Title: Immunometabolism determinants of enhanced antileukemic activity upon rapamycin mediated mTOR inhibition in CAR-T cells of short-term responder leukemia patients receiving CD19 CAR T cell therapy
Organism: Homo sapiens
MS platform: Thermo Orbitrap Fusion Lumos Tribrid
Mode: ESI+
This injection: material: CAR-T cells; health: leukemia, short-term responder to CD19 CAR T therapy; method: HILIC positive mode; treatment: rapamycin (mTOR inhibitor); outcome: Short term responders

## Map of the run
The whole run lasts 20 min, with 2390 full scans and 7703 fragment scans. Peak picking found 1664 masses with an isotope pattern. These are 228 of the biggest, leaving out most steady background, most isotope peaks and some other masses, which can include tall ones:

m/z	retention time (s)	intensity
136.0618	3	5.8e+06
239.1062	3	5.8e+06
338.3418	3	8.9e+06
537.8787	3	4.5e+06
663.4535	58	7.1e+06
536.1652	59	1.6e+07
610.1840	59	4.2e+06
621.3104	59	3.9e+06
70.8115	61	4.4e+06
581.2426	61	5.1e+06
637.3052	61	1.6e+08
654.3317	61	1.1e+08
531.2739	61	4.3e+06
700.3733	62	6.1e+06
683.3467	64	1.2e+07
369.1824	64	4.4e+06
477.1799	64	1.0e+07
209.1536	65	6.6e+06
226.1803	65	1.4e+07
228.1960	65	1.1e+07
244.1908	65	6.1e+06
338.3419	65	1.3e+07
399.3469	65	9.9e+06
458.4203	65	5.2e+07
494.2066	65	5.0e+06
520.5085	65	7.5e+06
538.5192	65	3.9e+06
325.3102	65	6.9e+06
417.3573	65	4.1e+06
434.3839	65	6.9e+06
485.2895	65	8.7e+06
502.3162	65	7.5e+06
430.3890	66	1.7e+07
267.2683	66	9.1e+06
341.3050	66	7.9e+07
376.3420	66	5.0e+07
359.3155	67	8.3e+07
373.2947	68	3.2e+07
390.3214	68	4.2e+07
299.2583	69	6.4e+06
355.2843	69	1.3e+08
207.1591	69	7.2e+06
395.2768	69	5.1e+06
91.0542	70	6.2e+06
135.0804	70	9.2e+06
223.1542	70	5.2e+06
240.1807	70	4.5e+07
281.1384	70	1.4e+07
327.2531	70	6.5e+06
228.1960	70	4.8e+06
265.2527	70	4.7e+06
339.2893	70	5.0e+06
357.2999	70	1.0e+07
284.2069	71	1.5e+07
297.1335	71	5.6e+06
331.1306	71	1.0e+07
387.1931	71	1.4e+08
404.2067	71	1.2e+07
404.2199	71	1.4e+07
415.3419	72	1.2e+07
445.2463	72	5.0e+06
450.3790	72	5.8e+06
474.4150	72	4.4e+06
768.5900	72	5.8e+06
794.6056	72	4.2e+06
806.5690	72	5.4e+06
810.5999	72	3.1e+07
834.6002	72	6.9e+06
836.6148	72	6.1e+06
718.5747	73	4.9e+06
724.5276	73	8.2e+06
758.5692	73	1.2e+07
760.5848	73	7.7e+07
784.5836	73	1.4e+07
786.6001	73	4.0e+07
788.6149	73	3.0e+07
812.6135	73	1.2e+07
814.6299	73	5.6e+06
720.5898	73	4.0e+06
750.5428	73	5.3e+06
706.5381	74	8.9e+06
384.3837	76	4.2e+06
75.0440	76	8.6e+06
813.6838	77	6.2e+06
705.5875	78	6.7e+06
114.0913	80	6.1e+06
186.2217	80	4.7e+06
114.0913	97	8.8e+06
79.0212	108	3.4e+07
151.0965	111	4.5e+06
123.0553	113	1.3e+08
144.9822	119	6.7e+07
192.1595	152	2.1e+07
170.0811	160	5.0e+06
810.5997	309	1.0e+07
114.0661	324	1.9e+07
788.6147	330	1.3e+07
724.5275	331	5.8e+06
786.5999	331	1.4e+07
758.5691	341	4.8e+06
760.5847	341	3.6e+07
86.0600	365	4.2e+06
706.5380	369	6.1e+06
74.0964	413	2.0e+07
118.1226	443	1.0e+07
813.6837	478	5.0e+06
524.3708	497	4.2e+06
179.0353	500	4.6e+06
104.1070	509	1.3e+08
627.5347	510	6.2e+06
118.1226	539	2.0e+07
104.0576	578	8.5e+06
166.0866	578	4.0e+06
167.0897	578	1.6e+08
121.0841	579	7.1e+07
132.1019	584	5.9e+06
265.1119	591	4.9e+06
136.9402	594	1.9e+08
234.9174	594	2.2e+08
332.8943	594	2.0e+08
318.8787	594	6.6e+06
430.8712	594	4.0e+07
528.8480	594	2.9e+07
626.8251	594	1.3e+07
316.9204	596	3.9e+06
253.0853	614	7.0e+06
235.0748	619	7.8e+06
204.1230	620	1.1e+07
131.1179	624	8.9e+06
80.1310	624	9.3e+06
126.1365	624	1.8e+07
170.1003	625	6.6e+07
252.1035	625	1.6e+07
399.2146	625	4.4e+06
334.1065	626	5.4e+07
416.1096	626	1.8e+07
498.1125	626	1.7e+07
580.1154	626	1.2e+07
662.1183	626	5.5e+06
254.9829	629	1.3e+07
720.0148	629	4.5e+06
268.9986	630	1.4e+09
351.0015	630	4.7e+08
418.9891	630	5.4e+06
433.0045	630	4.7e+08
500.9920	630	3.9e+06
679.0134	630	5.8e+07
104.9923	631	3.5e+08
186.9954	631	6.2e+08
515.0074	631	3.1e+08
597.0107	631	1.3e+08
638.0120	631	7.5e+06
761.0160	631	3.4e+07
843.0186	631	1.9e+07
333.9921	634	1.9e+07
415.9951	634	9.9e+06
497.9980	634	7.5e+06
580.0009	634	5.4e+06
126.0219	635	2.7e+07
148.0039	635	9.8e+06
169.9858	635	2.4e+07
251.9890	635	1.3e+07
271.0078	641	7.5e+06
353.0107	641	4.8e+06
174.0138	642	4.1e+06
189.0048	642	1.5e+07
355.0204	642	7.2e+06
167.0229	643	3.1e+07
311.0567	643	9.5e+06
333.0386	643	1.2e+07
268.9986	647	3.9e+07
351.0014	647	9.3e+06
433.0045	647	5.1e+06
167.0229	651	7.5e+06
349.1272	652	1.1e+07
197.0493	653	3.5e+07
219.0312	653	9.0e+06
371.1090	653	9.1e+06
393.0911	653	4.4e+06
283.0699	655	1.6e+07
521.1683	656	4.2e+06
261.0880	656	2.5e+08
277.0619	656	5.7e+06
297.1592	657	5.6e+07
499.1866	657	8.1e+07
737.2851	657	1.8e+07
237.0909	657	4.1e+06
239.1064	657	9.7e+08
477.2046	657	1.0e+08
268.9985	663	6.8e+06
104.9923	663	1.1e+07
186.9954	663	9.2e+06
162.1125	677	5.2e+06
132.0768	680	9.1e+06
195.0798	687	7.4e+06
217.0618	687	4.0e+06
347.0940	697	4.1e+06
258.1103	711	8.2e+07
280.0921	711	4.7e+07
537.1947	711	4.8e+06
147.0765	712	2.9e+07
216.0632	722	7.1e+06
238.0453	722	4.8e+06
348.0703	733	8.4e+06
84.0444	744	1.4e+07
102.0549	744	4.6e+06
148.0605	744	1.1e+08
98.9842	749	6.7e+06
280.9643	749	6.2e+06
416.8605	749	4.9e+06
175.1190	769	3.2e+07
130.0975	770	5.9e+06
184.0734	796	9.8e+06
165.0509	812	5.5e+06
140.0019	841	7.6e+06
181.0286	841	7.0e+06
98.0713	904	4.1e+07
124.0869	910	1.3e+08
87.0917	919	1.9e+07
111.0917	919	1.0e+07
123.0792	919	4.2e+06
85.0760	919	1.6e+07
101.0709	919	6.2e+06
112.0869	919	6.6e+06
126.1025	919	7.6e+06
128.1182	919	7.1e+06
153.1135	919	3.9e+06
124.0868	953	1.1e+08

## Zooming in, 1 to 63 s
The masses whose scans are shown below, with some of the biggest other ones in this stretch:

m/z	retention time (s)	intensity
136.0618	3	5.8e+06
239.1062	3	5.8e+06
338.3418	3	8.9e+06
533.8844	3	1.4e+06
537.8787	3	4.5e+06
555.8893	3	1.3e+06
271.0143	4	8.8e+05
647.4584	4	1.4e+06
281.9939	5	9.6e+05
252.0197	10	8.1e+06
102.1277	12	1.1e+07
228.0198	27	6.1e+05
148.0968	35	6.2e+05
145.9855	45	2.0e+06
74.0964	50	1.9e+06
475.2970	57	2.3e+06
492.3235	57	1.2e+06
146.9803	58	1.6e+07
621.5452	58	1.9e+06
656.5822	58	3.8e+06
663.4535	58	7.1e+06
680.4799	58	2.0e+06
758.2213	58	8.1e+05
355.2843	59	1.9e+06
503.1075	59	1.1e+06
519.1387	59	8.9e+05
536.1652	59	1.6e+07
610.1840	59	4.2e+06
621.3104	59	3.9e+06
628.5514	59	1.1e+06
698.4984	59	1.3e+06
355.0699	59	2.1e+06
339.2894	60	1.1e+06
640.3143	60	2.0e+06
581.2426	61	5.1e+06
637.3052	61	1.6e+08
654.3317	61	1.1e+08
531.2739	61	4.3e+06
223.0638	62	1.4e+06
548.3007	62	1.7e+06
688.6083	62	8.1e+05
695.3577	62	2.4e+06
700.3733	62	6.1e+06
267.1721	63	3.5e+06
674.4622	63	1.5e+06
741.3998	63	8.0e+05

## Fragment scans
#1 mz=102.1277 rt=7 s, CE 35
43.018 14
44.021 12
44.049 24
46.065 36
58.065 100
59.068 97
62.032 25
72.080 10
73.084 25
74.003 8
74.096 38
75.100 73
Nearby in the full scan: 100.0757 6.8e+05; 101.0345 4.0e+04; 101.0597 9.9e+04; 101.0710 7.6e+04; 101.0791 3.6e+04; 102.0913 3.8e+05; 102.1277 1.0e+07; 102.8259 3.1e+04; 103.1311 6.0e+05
Likely Triethylamine, CCN(CC)CC (C6H15N, [M+H]+). Some main peaks are unassigned, so the spectrum may be mixed.

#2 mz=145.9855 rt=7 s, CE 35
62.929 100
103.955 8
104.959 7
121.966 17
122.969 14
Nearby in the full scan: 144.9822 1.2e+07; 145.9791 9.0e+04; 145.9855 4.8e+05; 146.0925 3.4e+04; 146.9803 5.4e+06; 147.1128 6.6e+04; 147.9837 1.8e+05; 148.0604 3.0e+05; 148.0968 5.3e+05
Reads as inorganic or metal-containing ion. (p = 0.80)

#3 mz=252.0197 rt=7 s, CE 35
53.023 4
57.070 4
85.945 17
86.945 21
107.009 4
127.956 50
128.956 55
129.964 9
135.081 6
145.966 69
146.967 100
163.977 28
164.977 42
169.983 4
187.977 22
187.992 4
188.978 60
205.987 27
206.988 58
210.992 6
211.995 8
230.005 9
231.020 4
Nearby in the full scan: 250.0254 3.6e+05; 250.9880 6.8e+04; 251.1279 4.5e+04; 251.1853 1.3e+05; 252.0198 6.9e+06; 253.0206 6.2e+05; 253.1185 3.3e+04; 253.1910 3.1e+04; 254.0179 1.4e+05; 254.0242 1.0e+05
Reads as inorganic or metal-containing ion. (p = 0.80)

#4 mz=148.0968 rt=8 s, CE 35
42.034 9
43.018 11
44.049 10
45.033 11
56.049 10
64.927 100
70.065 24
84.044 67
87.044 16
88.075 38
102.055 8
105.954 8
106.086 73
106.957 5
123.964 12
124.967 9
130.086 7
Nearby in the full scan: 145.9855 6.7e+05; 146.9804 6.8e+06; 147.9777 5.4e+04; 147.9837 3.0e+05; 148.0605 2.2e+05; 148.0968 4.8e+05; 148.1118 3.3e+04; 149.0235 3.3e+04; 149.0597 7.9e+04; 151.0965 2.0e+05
Ion formula C6H14NO3+; adduct and structure open. (p = 1.00) Likely class: Carboxylic acids and derivatives. The spectrum may be mixed.
Annotated peaks:
- 42.034 = C2H4N+
- 43.018 = C2H3O+
- 44.049 = C2H6N+
- 45.033 = C2H5O+
- 56.049 = C3H6N+ (C3H8O3 lost)
- 70.065 = C4H8N+ (C2H6O3 lost)
- 84.044 = C4H6NO+
- 87.044 = C4H7O2+ (C2H7NO lost)
- 88.075 = C4H10NO+ (C2H4O2 lost)
- 102.055 = C4H8NO2+ (C2H6O lost)
- 106.086 = C4H12NO2+ (C2H2O lost)
- 130.086 = C6H12NO2+ (H2O lost)

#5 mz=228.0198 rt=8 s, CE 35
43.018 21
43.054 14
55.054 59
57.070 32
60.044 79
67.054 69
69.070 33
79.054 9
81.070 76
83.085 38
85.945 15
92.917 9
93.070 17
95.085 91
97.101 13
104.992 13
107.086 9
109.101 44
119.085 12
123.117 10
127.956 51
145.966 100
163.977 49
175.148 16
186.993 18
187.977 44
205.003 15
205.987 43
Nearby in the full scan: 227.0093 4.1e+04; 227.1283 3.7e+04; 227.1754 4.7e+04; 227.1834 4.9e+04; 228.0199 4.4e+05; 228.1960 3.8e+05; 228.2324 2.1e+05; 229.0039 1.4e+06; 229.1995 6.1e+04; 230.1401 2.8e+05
No confident match or formula. The spectrum may be mixed.

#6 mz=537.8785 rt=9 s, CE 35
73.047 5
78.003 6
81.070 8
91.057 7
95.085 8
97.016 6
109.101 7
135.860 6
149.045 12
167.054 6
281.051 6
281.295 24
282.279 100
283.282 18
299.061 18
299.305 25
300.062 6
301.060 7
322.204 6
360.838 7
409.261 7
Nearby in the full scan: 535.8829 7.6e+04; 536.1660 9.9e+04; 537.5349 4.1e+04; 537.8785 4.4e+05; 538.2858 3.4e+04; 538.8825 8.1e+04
Reads as inorganic or metal-containing ion. A better scan would help confirm this. (p = 0.78)

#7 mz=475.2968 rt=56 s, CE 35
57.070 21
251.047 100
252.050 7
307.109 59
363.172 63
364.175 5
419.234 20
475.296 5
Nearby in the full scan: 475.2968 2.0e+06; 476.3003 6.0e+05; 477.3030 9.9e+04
Ion C28H44O4P+, likely [M+H]+ of C28H43O4P; structure open. (p = 0.89). Likely class: Organic phosphoric acids and derivatives.
Annotated peaks:
- 57.070 = C4H9+
- 251.047 = C12H12O4P+
- 307.109 = C16H20O4P+
- 363.172 = C20H28O4P+
- 419.234 = C24H36O4P+ (C4H8 lost)
- 475.296 = C28H44O4P+ (precursor)

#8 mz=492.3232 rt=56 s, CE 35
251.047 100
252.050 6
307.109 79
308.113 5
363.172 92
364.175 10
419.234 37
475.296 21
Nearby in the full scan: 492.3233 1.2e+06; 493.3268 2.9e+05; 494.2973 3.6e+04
Comes out with scan 7, and the two masses fit one molecule, C28H43O4P, as [M+H]+ there and [M+NH4]+ here. [M+NH4]+ of C28H43O4P; best candidate, uncertain: bis(2,4-ditert-butylphenyl) hydrogen phosphate, CC(C)(C)c1ccc(OP(=O)(O)Oc2ccc(C(C)(C)C)cc2C(C)(C)C)c(C(C)(C)C)c1. (p = 0.64). Likely class: Organic phosphoric acids and derivatives.
Chance of each structure for C28H43O4P [M+NH4]+:
- bis(2,4-ditert-butylphenyl) hydrogen phosphate, CC(C)(C)c1ccc(OP(=O)(O)Oc2ccc(C(C)(C)C)cc2C(C)(C)C)c(C(C)(C)C)c1: 64%
- bis(2,6-ditert-butylphenyl) hydrogen phosphate, CC(C)(C)c1cccc(C(C)(C)C)c1OP(=O)(O)Oc1c(C(C)(C)C)cccc1C(C)(C)C: 4%
- bis(3,5-ditert-butylphenyl) hydrogen phosphate, CC(C)(C)c1cc(OP(=O)(O)Oc2cc(C(C)(C)C)cc(C(C)(C)C)c2)cc(C(C)(C)C)c1: 3%
- other: 29%
Annotated peaks:
- 251.047 = C12H12O4P+
- 307.109 = C16H20O4P+
- 363.172 = C20H28O4P+
- 419.234 = C24H36O4P+ (C4H11N lost)
- 475.296 = C28H44O4P+ (NH3 lost)

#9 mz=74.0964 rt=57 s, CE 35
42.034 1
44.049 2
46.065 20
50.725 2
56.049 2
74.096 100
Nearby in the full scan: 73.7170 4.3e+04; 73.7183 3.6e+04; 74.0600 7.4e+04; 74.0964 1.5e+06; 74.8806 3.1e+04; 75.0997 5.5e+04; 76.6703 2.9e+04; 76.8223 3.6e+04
Ion formula C4H12N+; adduct and structure open. (p = 1.00). Likely class: Organonitrogen compounds. Possibly formed in the source.
Annotated peaks:
- 44.049 = C2H6N+ (C2H6 lost)
- 46.065 = C2H8N+ (C2H4 lost)
- 74.096 = C4H12N+ (precursor)

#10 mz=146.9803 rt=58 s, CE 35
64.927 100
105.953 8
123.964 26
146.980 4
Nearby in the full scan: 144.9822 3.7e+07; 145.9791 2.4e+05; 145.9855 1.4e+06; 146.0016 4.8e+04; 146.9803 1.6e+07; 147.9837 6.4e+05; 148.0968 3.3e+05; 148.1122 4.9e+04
Reads as inorganic or metal-containing ion. (p = 0.80)

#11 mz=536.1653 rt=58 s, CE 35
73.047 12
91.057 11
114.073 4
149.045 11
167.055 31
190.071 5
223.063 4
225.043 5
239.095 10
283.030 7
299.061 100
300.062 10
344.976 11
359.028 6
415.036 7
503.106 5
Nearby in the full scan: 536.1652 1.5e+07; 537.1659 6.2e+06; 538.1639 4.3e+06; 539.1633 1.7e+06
Reads as siloxane background ion. (p = 0.95)

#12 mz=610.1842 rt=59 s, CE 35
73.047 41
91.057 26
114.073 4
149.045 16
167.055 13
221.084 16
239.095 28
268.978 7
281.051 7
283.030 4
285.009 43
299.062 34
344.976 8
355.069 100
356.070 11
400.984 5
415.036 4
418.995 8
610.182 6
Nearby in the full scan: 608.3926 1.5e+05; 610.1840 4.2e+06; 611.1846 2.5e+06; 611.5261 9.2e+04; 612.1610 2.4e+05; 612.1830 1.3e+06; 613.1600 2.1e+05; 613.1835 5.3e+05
Reads as siloxane background ion. (p = 0.95)

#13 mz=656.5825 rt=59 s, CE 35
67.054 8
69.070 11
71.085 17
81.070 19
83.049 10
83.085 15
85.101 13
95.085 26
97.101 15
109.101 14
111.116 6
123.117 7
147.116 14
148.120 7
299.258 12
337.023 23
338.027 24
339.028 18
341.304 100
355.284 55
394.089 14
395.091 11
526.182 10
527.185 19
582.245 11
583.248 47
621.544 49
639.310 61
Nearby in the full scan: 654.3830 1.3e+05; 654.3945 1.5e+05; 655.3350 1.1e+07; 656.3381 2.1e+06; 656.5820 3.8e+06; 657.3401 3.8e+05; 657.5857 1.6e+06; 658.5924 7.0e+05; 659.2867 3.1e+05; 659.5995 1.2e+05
Tentative composition C39H78NO6+.
Annotated peaks:
- 67.054 = C5H7+
- 69.070 = C5H9+
- 71.085 = C5H11+
- 81.070 = C6H9+
- 83.049 = C5H7O+
- 83.085 = C6H11+
- 85.101 = C6H13+
- 95.085 = C7H11+
- 97.101 = C7H13+
- 109.101 = C8H13+
- 111.116 = C8H15+
- 123.117 = C9H15+
- 147.116 = C11H15+
- 299.258 = C18H35O3+
- 341.304 = C21H41O3+
- 355.284 = C21H39O4+
- 621.544 = C39H73O5+ (H2O + NH3 lost)

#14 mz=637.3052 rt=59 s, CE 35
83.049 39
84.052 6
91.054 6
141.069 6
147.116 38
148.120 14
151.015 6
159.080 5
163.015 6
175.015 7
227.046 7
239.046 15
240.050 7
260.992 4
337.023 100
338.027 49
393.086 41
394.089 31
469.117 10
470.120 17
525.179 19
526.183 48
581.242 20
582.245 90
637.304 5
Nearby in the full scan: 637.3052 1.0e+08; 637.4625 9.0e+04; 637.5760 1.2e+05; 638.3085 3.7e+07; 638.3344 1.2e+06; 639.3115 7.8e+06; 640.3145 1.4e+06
Tentative composition C33H51O8P2+. (p = 0.59).
Chance of each structure for C33H50O8P2 [M+H]+:
- CC(C)(C)c1ccc(OP2(=O)OCC3(CO2)COP(=O)(Oc2ccc(C(C)(C)C)cc2C(C)(C)C)OC3)c(C(C)(C)C)c1: 21%
- CC(C)(C)c1cccc(C(C)(C)C)c1OP1(=O)OCC2(CO1)COP(=O)(Oc1c(C(C)(C)C)cccc1C(C)(C)C)OC2 (in silico): 6%
- other: 73%
Annotated peaks:
- 83.049 = C5H7O+
- 91.054 = C7H7+
- 141.069 = C11H9+
- 147.116 = C11H15+
- 151.015 = C4H8O4P+
- 159.080 = C11H11O+
- 163.015 = C5H8O4P+
- 175.015 = C6H8O4P+
- 227.046 = C10H12O4P+
- 239.046 = C11H12O4P+
- 260.992 = C5H11O8P2+
- 337.023 = C11H15O8P2+
- 393.086 = C15H23O8P2+
- 469.117 = C21H27O8P2+
- 525.179 = C25H35O8P2+
- 581.242 = C29H43O8P2+ (C4H8 lost)
- 637.304 = C33H51O8P2+ (precursor)

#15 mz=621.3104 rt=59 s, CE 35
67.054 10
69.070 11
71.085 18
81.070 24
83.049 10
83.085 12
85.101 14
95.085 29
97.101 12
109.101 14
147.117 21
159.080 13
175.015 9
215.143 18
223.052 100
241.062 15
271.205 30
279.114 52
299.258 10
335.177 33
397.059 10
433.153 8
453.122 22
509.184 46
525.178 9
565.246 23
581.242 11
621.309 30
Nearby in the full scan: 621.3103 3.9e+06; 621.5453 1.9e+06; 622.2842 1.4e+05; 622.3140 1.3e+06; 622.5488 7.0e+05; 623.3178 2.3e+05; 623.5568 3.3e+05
Ion C33H51O7P2+, likely [M+H]+ of C33H50O7P2; structure open. (p = 0.90).
Chance of each structure for C33H50O7P2 [M+H]+:
- CC(C)(C)c1ccc(OP2OCC3(CO2)COP(=O)(Oc2ccc(C(C)(C)C)cc2C(C)(C)C)OC3)c(C(C)(C)C)c1: 10%
- other: 90%
Annotated peaks:
- 67.054 = C5H7+
- 69.070 = C5H9+
- 71.085 = C5H11+
- 81.070 = C6H9+
- 83.049 = C5H7O+
- 83.085 = C6H11+
- 85.101 = C6H13+
- 95.085 = C7H11+
- 97.101 = C7H13+
- 109.101 = C8H13+
- 147.117 = C11H15+
- 159.080 = C11H11O+
- 175.015 = C6H8O4P+
- 215.143 = C15H19O+
- 223.052 = C11H12O3P+
- 241.062 = C11H14O4P+
- 271.205 = C19H27O+
- 279.114 = C15H20O3P+
- 299.258 = C18H35O3+
- 335.177 = C19H28O3P+
- 397.059 = C17H19O7P2+
- 433.153 = C19H31O7P2+
- 453.122 = C21H27O7P2+
- 509.184 = C25H35O7P2+
- 565.246 = C29H43O7P2+ (C4H8 lost)
- 621.309 = C33H51O7P2+ (precursor)

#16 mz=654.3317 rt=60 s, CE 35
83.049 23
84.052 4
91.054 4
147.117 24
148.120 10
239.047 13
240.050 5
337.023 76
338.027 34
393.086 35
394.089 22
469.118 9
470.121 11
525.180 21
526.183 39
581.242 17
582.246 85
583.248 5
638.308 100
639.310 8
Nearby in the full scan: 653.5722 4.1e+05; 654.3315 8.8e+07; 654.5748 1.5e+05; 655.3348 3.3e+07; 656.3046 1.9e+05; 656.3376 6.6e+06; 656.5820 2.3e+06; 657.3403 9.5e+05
Ion C33H54NO8P2+, likely [M+NH4]+ of C33H50O8P2; structure open.

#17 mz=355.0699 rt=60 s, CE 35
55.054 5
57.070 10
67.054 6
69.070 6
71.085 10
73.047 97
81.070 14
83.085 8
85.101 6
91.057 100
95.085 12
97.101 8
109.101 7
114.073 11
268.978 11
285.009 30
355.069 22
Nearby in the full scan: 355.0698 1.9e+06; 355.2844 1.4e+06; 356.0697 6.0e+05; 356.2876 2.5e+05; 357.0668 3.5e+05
Reads as siloxane background ion. (p = 0.95)

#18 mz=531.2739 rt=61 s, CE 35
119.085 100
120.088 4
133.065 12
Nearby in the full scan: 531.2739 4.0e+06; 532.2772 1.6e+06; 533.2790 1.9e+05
Candidate ion formulas, none certain: C33H39O6+ 0.83; C25H43N2O8S+ 0.10. Under C33H39O6+: fragment formulas: 133.065 C9H9O+, 119.085 C9H11+.

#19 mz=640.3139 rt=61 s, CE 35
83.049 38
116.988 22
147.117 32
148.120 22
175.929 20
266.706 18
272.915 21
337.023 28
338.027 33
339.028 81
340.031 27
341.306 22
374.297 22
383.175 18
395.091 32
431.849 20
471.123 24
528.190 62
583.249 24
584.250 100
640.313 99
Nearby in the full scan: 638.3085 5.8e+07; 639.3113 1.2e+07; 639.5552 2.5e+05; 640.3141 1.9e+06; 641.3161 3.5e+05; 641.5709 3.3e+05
Mass differences fit C4H8 to 584.250. Small ions: 147.117 C11H15+, 83.049 C5H7O+.

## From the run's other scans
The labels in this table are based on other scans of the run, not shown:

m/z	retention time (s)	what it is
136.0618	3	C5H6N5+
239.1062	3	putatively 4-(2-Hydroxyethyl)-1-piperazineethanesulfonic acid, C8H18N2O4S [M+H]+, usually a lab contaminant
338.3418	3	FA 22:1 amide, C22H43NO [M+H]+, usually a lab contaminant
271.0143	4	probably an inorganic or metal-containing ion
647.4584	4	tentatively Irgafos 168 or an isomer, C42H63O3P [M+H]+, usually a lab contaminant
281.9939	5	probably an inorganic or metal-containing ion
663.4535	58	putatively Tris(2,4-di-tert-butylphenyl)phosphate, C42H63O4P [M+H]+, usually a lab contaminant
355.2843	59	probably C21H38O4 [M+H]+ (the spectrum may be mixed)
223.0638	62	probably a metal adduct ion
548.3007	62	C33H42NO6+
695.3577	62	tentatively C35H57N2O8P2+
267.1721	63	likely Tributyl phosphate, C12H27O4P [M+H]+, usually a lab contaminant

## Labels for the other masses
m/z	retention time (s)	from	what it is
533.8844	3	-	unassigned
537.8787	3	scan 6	probably an inorganic or metal-containing ion
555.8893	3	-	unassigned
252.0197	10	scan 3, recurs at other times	probably an inorganic or metal-containing ion (perhaps background, or a peak's tail)
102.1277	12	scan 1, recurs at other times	likely Triethylamine, C6H15N [M+H]+ (the spectrum may be mixed), usually a lab contaminant (perhaps background, or a peak's tail)
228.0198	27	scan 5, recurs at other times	unassigned (perhaps background, or a peak's tail)
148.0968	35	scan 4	C6H14NO3+ (the spectrum may be mixed)
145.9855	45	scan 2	probably an inorganic or metal-containing ion
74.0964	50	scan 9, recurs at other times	C4H12N+ (perhaps background, or a peak's tail)
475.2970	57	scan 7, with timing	probably [M+H]+ of the molecule that gives 492.3235 (C28H43O4P), usually a lab contaminant
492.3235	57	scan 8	tentatively bis(2,4-ditert-butylphenyl) hydrogen phosphate, C28H43O4P [M+NH4]+, usually a lab contaminant
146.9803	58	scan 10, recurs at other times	probably an inorganic or metal-containing ion (perhaps background, or a peak's tail)
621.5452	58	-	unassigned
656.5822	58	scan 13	tentatively C39H78NO6+
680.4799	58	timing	probably [M+NH4]+ of the molecule that gives 663.4535 (putatively Tris(2,4-di-tert-butylphenyl)phosphate), usually a lab contaminant
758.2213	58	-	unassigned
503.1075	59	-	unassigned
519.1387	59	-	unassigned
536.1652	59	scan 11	probably a siloxane background ion
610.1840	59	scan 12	probably a siloxane background ion
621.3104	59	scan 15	probably C33H50O7P2 [M+H]+
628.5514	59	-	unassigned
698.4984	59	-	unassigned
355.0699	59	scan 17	probably a siloxane background ion
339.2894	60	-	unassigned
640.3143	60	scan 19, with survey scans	probably an isotope peak of 637.3052
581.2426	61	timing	probably an in-source fragment of the molecule that gives 654.3317 (C33H50O8P2)
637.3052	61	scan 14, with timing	probably [M+H]+ of the molecule that gives 654.3317 (C33H50O8P2)
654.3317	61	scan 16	probably C33H50O8P2 [M+NH4]+
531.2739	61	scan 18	unassigned
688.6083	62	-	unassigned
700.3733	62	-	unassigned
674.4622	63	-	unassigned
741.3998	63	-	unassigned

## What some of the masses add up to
- At 57 s, 2 masses probably come from one molecule, tentatively bis(2,4-ditert-butylphenyl) hydrogen phosphate (C28H43O4P), usually a lab contaminant: 492.3235 [M+NH4]+ and 475.2970 [M+H]+.
- At 58 s, 2 masses probably come from one molecule, putatively Tris(2,4-di-tert-butylphenyl)phosphate (C42H63O4P), usually a lab contaminant: 663.4535 [M+H]+ and 680.4799 [M+NH4]+.
- At 61 s, 3 masses probably come from one molecule, C33H50O8P2: 654.3317 [M+NH4]+, 637.3052 [M+H]+ and 581.2426 fragment.